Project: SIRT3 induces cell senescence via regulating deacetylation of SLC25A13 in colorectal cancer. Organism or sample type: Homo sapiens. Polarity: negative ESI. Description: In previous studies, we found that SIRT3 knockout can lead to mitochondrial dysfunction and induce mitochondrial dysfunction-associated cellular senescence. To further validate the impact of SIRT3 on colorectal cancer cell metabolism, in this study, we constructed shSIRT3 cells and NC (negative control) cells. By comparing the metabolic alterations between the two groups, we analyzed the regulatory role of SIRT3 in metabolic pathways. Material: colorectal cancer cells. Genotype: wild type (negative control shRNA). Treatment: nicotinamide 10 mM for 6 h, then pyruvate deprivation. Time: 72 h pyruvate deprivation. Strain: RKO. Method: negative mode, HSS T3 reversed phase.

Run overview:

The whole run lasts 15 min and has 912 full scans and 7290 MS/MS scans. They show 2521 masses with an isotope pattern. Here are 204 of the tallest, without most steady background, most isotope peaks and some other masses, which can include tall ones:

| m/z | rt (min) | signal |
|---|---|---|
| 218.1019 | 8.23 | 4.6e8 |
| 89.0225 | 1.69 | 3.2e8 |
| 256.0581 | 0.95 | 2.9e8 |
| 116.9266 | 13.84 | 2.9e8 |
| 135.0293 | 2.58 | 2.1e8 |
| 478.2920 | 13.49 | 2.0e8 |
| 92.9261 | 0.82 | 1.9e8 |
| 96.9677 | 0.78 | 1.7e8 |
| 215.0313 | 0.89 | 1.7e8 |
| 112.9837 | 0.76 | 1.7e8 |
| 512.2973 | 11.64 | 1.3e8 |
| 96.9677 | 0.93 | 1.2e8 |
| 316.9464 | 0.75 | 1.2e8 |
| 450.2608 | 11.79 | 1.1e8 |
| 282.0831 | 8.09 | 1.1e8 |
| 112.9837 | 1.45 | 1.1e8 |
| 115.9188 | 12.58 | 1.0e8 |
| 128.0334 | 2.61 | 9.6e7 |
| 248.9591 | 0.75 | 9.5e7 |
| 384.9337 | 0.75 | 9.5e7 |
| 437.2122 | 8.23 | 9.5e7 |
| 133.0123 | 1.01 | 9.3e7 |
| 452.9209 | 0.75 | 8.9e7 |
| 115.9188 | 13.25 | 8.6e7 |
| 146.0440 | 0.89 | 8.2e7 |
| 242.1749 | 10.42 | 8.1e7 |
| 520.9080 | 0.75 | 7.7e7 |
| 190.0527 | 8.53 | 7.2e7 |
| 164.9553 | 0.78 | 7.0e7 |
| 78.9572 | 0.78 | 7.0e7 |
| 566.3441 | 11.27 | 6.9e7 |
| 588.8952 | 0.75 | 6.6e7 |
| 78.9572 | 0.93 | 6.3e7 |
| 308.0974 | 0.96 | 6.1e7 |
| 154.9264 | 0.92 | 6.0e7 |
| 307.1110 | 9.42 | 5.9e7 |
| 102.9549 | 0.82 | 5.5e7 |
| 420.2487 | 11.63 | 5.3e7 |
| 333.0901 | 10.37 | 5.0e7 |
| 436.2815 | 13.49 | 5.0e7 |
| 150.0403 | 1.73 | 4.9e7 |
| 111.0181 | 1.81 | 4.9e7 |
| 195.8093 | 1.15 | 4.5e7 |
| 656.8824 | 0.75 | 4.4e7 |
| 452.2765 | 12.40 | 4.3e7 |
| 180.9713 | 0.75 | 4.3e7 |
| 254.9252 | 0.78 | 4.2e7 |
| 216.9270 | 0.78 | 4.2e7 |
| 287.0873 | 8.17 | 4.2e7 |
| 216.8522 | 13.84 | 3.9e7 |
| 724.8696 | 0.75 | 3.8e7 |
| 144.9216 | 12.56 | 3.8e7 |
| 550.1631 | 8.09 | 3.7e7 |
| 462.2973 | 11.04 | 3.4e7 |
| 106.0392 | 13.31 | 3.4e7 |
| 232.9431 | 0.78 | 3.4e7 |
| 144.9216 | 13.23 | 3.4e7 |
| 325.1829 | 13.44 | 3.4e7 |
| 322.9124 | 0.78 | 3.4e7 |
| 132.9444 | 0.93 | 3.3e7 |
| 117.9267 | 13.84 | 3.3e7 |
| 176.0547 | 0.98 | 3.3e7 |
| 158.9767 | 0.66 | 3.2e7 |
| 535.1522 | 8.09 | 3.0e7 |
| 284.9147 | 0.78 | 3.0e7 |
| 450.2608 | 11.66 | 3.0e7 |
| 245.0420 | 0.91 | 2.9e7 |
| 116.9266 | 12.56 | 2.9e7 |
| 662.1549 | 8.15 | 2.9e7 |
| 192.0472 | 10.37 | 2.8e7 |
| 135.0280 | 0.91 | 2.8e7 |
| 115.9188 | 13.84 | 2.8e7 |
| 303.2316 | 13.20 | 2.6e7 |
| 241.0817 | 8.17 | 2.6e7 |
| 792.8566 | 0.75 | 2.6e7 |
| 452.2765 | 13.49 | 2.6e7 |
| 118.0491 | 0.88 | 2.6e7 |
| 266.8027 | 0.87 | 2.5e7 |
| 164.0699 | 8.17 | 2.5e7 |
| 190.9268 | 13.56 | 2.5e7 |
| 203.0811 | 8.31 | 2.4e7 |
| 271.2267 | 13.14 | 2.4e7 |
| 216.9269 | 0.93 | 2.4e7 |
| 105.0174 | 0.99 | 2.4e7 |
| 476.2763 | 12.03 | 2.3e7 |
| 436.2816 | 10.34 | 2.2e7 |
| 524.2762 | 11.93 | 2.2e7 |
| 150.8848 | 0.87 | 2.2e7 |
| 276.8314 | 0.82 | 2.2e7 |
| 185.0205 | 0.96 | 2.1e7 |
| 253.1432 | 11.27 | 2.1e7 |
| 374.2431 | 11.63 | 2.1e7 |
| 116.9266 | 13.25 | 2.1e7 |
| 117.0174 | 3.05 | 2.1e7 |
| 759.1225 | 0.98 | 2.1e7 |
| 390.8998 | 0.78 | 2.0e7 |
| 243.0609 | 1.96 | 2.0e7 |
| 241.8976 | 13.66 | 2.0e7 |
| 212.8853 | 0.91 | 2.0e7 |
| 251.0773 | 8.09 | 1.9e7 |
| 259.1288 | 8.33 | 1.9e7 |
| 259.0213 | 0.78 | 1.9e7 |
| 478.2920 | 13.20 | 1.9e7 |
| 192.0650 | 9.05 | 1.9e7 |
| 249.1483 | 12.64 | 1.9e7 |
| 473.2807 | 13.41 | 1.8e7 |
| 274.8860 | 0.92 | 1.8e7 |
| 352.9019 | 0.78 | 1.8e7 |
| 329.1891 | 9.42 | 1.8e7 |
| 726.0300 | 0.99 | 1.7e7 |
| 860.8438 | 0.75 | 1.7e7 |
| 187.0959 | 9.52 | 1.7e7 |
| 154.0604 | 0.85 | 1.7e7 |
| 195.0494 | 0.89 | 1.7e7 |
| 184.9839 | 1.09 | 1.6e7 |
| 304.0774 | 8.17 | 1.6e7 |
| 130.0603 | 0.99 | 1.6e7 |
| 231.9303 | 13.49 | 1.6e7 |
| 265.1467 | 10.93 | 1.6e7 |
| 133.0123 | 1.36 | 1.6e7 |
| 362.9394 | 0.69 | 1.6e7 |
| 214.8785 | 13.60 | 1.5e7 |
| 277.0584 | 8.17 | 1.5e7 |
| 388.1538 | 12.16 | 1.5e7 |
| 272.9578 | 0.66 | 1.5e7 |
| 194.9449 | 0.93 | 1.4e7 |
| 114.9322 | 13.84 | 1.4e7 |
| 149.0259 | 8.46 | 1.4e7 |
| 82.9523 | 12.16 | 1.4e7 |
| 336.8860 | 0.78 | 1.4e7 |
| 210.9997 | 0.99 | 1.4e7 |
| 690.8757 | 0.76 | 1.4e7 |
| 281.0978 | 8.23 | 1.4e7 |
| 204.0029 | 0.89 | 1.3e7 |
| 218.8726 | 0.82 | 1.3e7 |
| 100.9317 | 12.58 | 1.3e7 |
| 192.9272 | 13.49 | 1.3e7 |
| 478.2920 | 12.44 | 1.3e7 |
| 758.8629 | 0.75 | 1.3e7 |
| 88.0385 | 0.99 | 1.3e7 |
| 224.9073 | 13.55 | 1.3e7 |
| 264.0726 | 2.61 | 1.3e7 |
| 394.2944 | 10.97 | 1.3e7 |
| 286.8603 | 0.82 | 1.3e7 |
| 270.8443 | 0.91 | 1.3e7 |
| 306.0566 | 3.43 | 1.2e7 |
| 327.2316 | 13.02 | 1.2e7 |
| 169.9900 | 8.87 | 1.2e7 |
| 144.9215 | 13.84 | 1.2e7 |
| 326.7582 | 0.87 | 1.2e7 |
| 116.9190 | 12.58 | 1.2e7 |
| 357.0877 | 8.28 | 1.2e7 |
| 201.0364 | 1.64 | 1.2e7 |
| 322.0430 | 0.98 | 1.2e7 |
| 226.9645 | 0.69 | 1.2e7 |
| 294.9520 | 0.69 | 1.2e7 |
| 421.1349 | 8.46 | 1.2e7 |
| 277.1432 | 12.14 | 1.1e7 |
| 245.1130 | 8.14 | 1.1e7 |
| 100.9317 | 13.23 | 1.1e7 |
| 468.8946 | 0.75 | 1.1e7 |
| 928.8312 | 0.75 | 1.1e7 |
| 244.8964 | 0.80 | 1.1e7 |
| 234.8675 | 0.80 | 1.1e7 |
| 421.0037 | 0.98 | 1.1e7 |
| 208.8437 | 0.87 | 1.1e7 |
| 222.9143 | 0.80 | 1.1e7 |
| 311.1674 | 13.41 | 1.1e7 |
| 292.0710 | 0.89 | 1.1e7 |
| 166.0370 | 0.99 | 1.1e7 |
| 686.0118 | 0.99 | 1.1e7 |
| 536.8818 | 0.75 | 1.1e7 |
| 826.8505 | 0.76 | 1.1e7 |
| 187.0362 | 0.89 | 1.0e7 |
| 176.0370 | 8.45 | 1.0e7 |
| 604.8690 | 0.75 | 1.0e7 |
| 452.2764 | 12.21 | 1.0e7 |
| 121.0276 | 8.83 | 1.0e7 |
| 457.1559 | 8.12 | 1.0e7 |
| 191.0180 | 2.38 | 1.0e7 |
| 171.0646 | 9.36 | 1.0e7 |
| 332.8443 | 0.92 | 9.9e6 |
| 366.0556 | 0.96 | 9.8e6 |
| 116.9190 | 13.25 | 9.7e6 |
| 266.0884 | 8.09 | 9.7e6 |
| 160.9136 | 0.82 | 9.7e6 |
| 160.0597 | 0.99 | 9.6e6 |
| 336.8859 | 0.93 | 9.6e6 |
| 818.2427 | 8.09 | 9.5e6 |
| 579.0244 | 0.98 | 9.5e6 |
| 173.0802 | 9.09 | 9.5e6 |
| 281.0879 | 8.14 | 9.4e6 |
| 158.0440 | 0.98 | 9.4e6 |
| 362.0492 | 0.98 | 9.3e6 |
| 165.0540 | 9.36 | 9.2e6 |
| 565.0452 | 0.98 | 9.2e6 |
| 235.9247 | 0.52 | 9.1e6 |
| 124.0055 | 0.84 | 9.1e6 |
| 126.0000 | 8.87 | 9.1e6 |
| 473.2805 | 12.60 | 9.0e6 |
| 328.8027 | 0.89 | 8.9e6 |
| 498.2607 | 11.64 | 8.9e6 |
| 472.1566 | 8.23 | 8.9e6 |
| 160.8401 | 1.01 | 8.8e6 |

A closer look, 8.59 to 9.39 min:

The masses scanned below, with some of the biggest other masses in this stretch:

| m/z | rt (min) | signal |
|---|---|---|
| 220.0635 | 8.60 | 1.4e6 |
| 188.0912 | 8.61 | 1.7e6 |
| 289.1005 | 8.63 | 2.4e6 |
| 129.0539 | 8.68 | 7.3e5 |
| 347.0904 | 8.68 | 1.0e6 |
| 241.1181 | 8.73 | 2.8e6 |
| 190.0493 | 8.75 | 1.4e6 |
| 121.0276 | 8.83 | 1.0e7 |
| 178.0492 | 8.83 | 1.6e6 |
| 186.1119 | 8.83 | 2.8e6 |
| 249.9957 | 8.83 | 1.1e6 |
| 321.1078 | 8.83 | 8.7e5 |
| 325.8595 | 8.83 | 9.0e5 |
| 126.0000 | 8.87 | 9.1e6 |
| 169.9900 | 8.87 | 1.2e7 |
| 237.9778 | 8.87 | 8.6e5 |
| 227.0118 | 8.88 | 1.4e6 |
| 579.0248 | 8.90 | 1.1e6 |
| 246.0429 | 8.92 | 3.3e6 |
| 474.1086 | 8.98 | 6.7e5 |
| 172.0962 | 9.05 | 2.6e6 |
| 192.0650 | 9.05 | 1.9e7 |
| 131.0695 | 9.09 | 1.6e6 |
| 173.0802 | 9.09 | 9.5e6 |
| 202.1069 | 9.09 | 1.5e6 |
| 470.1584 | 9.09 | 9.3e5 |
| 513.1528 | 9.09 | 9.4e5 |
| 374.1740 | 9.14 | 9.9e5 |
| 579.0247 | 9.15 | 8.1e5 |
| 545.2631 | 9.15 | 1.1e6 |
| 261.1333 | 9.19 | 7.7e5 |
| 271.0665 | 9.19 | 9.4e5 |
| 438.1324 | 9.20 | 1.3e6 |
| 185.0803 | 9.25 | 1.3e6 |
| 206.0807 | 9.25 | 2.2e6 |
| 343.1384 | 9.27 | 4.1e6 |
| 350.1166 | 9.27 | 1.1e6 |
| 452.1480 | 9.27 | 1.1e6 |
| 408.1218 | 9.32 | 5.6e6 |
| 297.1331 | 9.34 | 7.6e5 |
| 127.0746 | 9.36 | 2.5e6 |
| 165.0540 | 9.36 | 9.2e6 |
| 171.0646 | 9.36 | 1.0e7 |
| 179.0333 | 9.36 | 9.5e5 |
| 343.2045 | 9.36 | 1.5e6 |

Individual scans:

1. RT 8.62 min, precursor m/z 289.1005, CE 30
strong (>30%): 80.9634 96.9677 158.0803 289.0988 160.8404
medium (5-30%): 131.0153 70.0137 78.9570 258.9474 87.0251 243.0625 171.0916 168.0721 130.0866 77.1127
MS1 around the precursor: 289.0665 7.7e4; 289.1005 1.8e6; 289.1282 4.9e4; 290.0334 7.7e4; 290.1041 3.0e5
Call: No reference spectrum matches. No confident formula.

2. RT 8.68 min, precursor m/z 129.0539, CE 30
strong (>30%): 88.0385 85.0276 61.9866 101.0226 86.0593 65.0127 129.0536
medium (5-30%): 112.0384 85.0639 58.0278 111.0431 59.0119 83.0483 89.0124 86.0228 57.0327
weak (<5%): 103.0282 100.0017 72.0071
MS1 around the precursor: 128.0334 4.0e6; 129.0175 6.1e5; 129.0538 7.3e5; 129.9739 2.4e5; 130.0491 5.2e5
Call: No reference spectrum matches. No confident formula. Neutral losses: C2H4 to 101.0226. The spectrum may be mixed.

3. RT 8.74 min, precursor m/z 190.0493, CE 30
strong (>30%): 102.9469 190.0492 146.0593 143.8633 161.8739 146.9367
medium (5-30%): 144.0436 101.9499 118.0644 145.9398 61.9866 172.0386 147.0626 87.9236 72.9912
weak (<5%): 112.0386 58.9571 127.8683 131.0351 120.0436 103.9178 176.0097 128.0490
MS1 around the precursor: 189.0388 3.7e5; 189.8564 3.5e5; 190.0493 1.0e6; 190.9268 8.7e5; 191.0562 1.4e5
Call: The ion is C10H8NO3-. A better scan would help confirm this. Much of the strong signal is not assigned to this ion.

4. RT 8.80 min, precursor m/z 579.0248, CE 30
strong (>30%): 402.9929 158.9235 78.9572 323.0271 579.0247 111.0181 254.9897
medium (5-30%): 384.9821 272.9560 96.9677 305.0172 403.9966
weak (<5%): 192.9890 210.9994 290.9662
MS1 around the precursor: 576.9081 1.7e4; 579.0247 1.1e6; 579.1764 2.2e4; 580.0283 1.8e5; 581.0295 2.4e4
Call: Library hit: Uridine 5'-diphosphoglucuronic acid; C15H22N2O18P2; [M-H]-; O=C(O)C1OC(OP(=O)(O)OP(=O)(O)OCC2OC(n3ccc(=O)[nH]c3=O)C(O)C2O)C(O)C(O)C1O. Stereochemistry is not determined. Compound class: Pyrimidine nucleotides.
Annotated peaks:
192.9890 = C5H6O6P-
210.9994 = C5H8O7P-
254.9897 = C6H8O9P-
290.9662 = C5H9O10P2-
305.0172 = C7H15O9P2-
402.9929 = C9H13N2O12P2- loss of C6H8O6
579.0247 = precursor

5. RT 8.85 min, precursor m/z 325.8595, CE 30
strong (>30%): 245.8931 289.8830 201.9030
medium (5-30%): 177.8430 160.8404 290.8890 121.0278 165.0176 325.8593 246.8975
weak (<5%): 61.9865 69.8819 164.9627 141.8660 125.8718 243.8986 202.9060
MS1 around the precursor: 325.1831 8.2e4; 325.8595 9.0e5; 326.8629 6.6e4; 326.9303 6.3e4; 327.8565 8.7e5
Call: Likely inorganic or metal-containing ion. (p = 0.80)

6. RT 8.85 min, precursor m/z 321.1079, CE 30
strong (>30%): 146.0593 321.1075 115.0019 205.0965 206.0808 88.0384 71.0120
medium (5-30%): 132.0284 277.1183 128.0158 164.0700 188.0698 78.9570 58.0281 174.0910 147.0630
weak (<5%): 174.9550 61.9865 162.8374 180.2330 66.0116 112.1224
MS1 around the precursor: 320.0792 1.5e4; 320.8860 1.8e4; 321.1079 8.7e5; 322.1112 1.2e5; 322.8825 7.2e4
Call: Ion C15H17N2O6-, likely [M-H]- of C15H18N2O6; structure open. (p = 0.77).
Annotated peaks:
132.0284 = C4H6NO4- loss of C11H11NO2
146.0593 = C9H8NO- loss of C6H9NO5
164.0700 = C9H10NO2- loss of C6H7NO4
174.0910 = C11H12NO- loss of C4H5NO5
188.0698 = C11H10NO2- loss of C4H7NO4
205.0965 = C11H13N2O2- loss of C4H4O4
206.0808 = C11H12NO3- loss of C4H5NO3
277.1183 = C14H17N2O4- loss of CO2
321.1075 = precursor
Chance of each structure for C15H18N2O6 [M-H]-:
CC(=O)NC(Cc1ccccc1)C(=O)NC(CC(=O)O)C(=O)O, p=0.10
other, p=0.90

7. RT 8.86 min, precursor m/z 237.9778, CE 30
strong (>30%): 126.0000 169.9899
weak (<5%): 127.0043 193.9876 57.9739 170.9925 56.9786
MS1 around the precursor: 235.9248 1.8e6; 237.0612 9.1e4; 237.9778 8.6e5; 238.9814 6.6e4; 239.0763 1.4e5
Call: Ion formula probably C7H5NNaO5S-. This ion alone may not settle the call.

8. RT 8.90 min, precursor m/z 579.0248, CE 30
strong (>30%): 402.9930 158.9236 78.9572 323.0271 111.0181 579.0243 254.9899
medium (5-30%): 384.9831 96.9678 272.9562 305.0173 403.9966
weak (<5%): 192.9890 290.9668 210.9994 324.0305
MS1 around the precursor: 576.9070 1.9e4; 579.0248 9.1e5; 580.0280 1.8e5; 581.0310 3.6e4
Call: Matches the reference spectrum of Uridine 5'-diphosphoglucuronic acid. Formula C15H22N2O18P2, ion [M-H]-, structure O=C(O)C1OC(OP(=O)(O)OP(=O)(O)OCC2OC(n3ccc(=O)[nH]c3=O)C(O)C2O)C(O)C(O)C1O. A positional isomer or stereoisomer could give the same spectrum.
Annotated peaks:
192.9890 = C5H6O6P-
210.9994 = C5H8O7P-
254.9899 = C6H8O9P-
290.9668 = C5H9O10P2-
305.0173 = C7H15O9P2-
402.9930 = C9H13N2O12P2- loss of C6H8O6
579.0243 = precursor

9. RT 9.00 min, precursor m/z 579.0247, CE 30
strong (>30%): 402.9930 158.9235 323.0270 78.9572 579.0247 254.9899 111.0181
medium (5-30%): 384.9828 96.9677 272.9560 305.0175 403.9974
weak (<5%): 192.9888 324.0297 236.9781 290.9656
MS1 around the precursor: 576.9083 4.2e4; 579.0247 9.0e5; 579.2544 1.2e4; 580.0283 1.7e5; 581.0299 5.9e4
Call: [M-H]- of Uridine 5'-diphosphoglucuronic acid (C15H22N2O18P2); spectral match. C1(O)C(COP(=O)(O)OP(=O)(O)OC2OC(C(=O)O)C(O)C(O)C2O)OC(n2ccc(=O)[nH]c2=O)C1O Isomers are not excluded.
Annotated peaks:
192.9888 = C5H6O6P-
254.9899 = C6H8O9P-
290.9656 = C5H9O10P2-
305.0175 = C7H15O9P2-
323.0270 = C9H12N2O9P-
402.9930 = C9H13N2O12P2- loss of C6H8O6
579.0247 = precursor

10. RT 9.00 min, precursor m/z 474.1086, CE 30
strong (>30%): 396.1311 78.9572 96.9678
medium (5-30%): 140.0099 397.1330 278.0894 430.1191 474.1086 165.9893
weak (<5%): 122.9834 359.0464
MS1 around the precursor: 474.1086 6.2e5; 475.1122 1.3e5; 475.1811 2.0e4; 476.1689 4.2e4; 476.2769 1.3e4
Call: Ion formula probably C19H25ClN3O7S-. This ion alone may not settle the call. Much of the strong signal is not assigned to this ion.

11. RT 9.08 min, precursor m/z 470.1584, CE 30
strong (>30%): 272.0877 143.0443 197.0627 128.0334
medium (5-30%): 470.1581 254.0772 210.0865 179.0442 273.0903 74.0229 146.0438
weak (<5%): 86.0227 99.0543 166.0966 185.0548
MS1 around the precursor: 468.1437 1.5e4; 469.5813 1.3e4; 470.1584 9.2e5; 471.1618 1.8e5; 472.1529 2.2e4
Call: The ion is C20H28N3O8S-. (p = 0.92). Likely class: Carboxylic acids and derivatives.
Annotated peaks:
143.0443 = C5H7N2O3-
179.0442 = C8H7N2O3-
197.0627 = C10H13O2S-
210.0865 = C9H12N3O3-
254.0772 = C10H12N3O5-
272.0877 = C10H14N3O6- loss of C10H14O2S
470.1581 = precursor

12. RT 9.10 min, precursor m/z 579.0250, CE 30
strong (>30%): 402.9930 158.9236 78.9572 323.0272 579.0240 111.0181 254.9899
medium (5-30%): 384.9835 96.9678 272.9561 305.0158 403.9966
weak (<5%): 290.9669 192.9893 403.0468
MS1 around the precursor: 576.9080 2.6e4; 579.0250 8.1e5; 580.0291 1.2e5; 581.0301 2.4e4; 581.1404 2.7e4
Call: [M-H]-, C15H22N2O18P2, O=C(O)C1OC(OP(=O)(O)OP(=O)(O)OCC2OC(n3ccc(=O)[nH]c3=O)C(O)C2O)C(O)C(O)C1O, Uridine 5'-diphosphoglucuronic acid [level 2] A positional isomer or stereoisomer could give the same spectrum. Class: Pyrimidine nucleotides.
Annotated peaks:
192.9893 = C5H6O6P-
254.9899 = C6H8O9P-
305.0158 = C9H10N2O8P-
402.9930 = C9H13N2O12P2- loss of C6H8O6
579.0240 = precursor

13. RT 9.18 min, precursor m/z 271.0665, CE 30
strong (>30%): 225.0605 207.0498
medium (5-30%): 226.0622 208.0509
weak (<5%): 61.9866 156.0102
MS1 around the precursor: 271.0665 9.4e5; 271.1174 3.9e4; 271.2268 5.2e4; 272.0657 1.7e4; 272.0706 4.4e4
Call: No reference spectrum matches. No confident formula. Neutral losses: CH2O2 to 225.0605, CH2O2 + H2O to 207.0498.

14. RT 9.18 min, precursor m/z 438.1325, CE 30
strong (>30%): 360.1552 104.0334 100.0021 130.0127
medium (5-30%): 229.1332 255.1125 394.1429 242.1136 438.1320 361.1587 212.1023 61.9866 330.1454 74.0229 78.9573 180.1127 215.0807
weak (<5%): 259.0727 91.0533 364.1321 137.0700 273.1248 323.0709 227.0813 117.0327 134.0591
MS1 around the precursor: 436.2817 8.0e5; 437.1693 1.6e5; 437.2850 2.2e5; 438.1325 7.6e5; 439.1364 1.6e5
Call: The ion is C19H24N3O7S-. (p = 0.95).
Annotated peaks:
180.1127 = C9H14N3O-
212.1023 = C9H14N3O3-
215.0807 = C12H11N2O2-
229.1332 = C14H17N2O-
242.1136 = C10H16N3O4- loss of C9H8O3S
255.1125 = C15H15N2O2- loss of C4H9NO5S
360.1552 = C18H22N3O5- loss of CH2O2S
364.1321 = C17H22N3O4S- loss of C2H2O3
394.1429 = C18H24N3O5S- loss of CO2
438.1320 = precursor

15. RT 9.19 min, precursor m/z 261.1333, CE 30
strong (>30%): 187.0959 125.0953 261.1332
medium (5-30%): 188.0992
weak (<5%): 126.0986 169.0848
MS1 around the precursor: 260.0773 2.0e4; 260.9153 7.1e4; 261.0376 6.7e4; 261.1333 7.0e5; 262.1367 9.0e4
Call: Ion formula probably C12H21O6-. (p = 0.89).
Annotated peaks:
187.0959 = C9H15O4- loss of C3H6O2
261.1332 = precursor

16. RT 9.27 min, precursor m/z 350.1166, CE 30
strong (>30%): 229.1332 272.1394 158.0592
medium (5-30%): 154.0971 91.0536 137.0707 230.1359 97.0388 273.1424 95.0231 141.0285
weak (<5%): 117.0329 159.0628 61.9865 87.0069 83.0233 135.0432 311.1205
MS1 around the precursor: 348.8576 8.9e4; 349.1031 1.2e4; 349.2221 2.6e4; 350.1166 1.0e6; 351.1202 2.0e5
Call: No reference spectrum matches. No confident formula.

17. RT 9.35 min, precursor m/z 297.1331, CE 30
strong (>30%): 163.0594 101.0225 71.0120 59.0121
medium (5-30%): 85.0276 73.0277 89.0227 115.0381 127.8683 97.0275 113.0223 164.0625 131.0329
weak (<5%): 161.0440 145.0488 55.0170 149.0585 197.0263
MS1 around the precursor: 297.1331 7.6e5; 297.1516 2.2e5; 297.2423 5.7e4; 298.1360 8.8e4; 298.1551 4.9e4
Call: Ion formula probably C15H21O6-. This ion alone may not settle the call.

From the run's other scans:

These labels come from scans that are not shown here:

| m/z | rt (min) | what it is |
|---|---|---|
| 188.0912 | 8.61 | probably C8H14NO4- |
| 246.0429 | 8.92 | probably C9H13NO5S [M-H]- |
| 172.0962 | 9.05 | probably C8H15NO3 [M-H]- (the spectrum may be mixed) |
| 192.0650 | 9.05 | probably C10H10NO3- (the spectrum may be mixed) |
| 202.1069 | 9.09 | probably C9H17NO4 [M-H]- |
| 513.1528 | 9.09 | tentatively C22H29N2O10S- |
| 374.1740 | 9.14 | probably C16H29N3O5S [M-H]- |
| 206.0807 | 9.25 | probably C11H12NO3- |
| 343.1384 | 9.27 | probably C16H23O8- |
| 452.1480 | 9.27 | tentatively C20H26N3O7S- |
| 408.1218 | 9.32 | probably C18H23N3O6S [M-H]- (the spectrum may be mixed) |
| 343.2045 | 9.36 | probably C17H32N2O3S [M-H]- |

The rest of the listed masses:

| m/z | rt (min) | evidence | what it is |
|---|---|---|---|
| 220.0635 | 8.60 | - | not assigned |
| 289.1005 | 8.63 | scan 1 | not assigned |
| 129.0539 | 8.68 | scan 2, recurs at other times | not assigned (perhaps background, or a peak's tail) |
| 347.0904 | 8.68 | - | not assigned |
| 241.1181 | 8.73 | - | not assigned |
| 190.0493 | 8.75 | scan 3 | probably C10H8NO3- (the spectrum may be mixed) |
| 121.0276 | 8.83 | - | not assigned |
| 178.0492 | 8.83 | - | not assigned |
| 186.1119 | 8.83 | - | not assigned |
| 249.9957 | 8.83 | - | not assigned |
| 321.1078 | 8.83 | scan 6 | probably C15H18N2O6 [M-H]- |
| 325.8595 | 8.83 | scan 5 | probably an inorganic or metal-containing ion |
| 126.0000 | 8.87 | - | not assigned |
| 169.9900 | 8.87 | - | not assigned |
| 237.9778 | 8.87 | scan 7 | tentatively C7H5NNaO5S- |
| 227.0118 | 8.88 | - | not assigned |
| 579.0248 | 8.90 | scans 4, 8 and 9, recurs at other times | putatively Uridine 5'-diphosphoglucuronic acid or an isomer, C15H22N2O18P2 [M-H]- (perhaps background, or a peak's tail) |
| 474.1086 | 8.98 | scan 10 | tentatively C19H25ClN3O7S- (the spectrum may be mixed) |
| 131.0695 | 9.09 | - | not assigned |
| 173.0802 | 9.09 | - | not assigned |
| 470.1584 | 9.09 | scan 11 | C20H28N3O8S- |
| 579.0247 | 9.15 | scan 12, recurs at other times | putatively Uridine 5'-diphosphoglucuronic acid or an isomer, C15H22N2O18P2 [M-H]- (perhaps background, or a peak's tail) |
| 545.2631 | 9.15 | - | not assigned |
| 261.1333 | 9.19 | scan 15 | tentatively C12H21O6- |
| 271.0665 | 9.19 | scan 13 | not assigned |
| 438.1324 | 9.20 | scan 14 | C19H24N3O7S- |
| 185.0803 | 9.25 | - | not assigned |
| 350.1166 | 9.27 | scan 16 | not assigned |
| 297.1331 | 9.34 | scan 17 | tentatively C15H21O6- |
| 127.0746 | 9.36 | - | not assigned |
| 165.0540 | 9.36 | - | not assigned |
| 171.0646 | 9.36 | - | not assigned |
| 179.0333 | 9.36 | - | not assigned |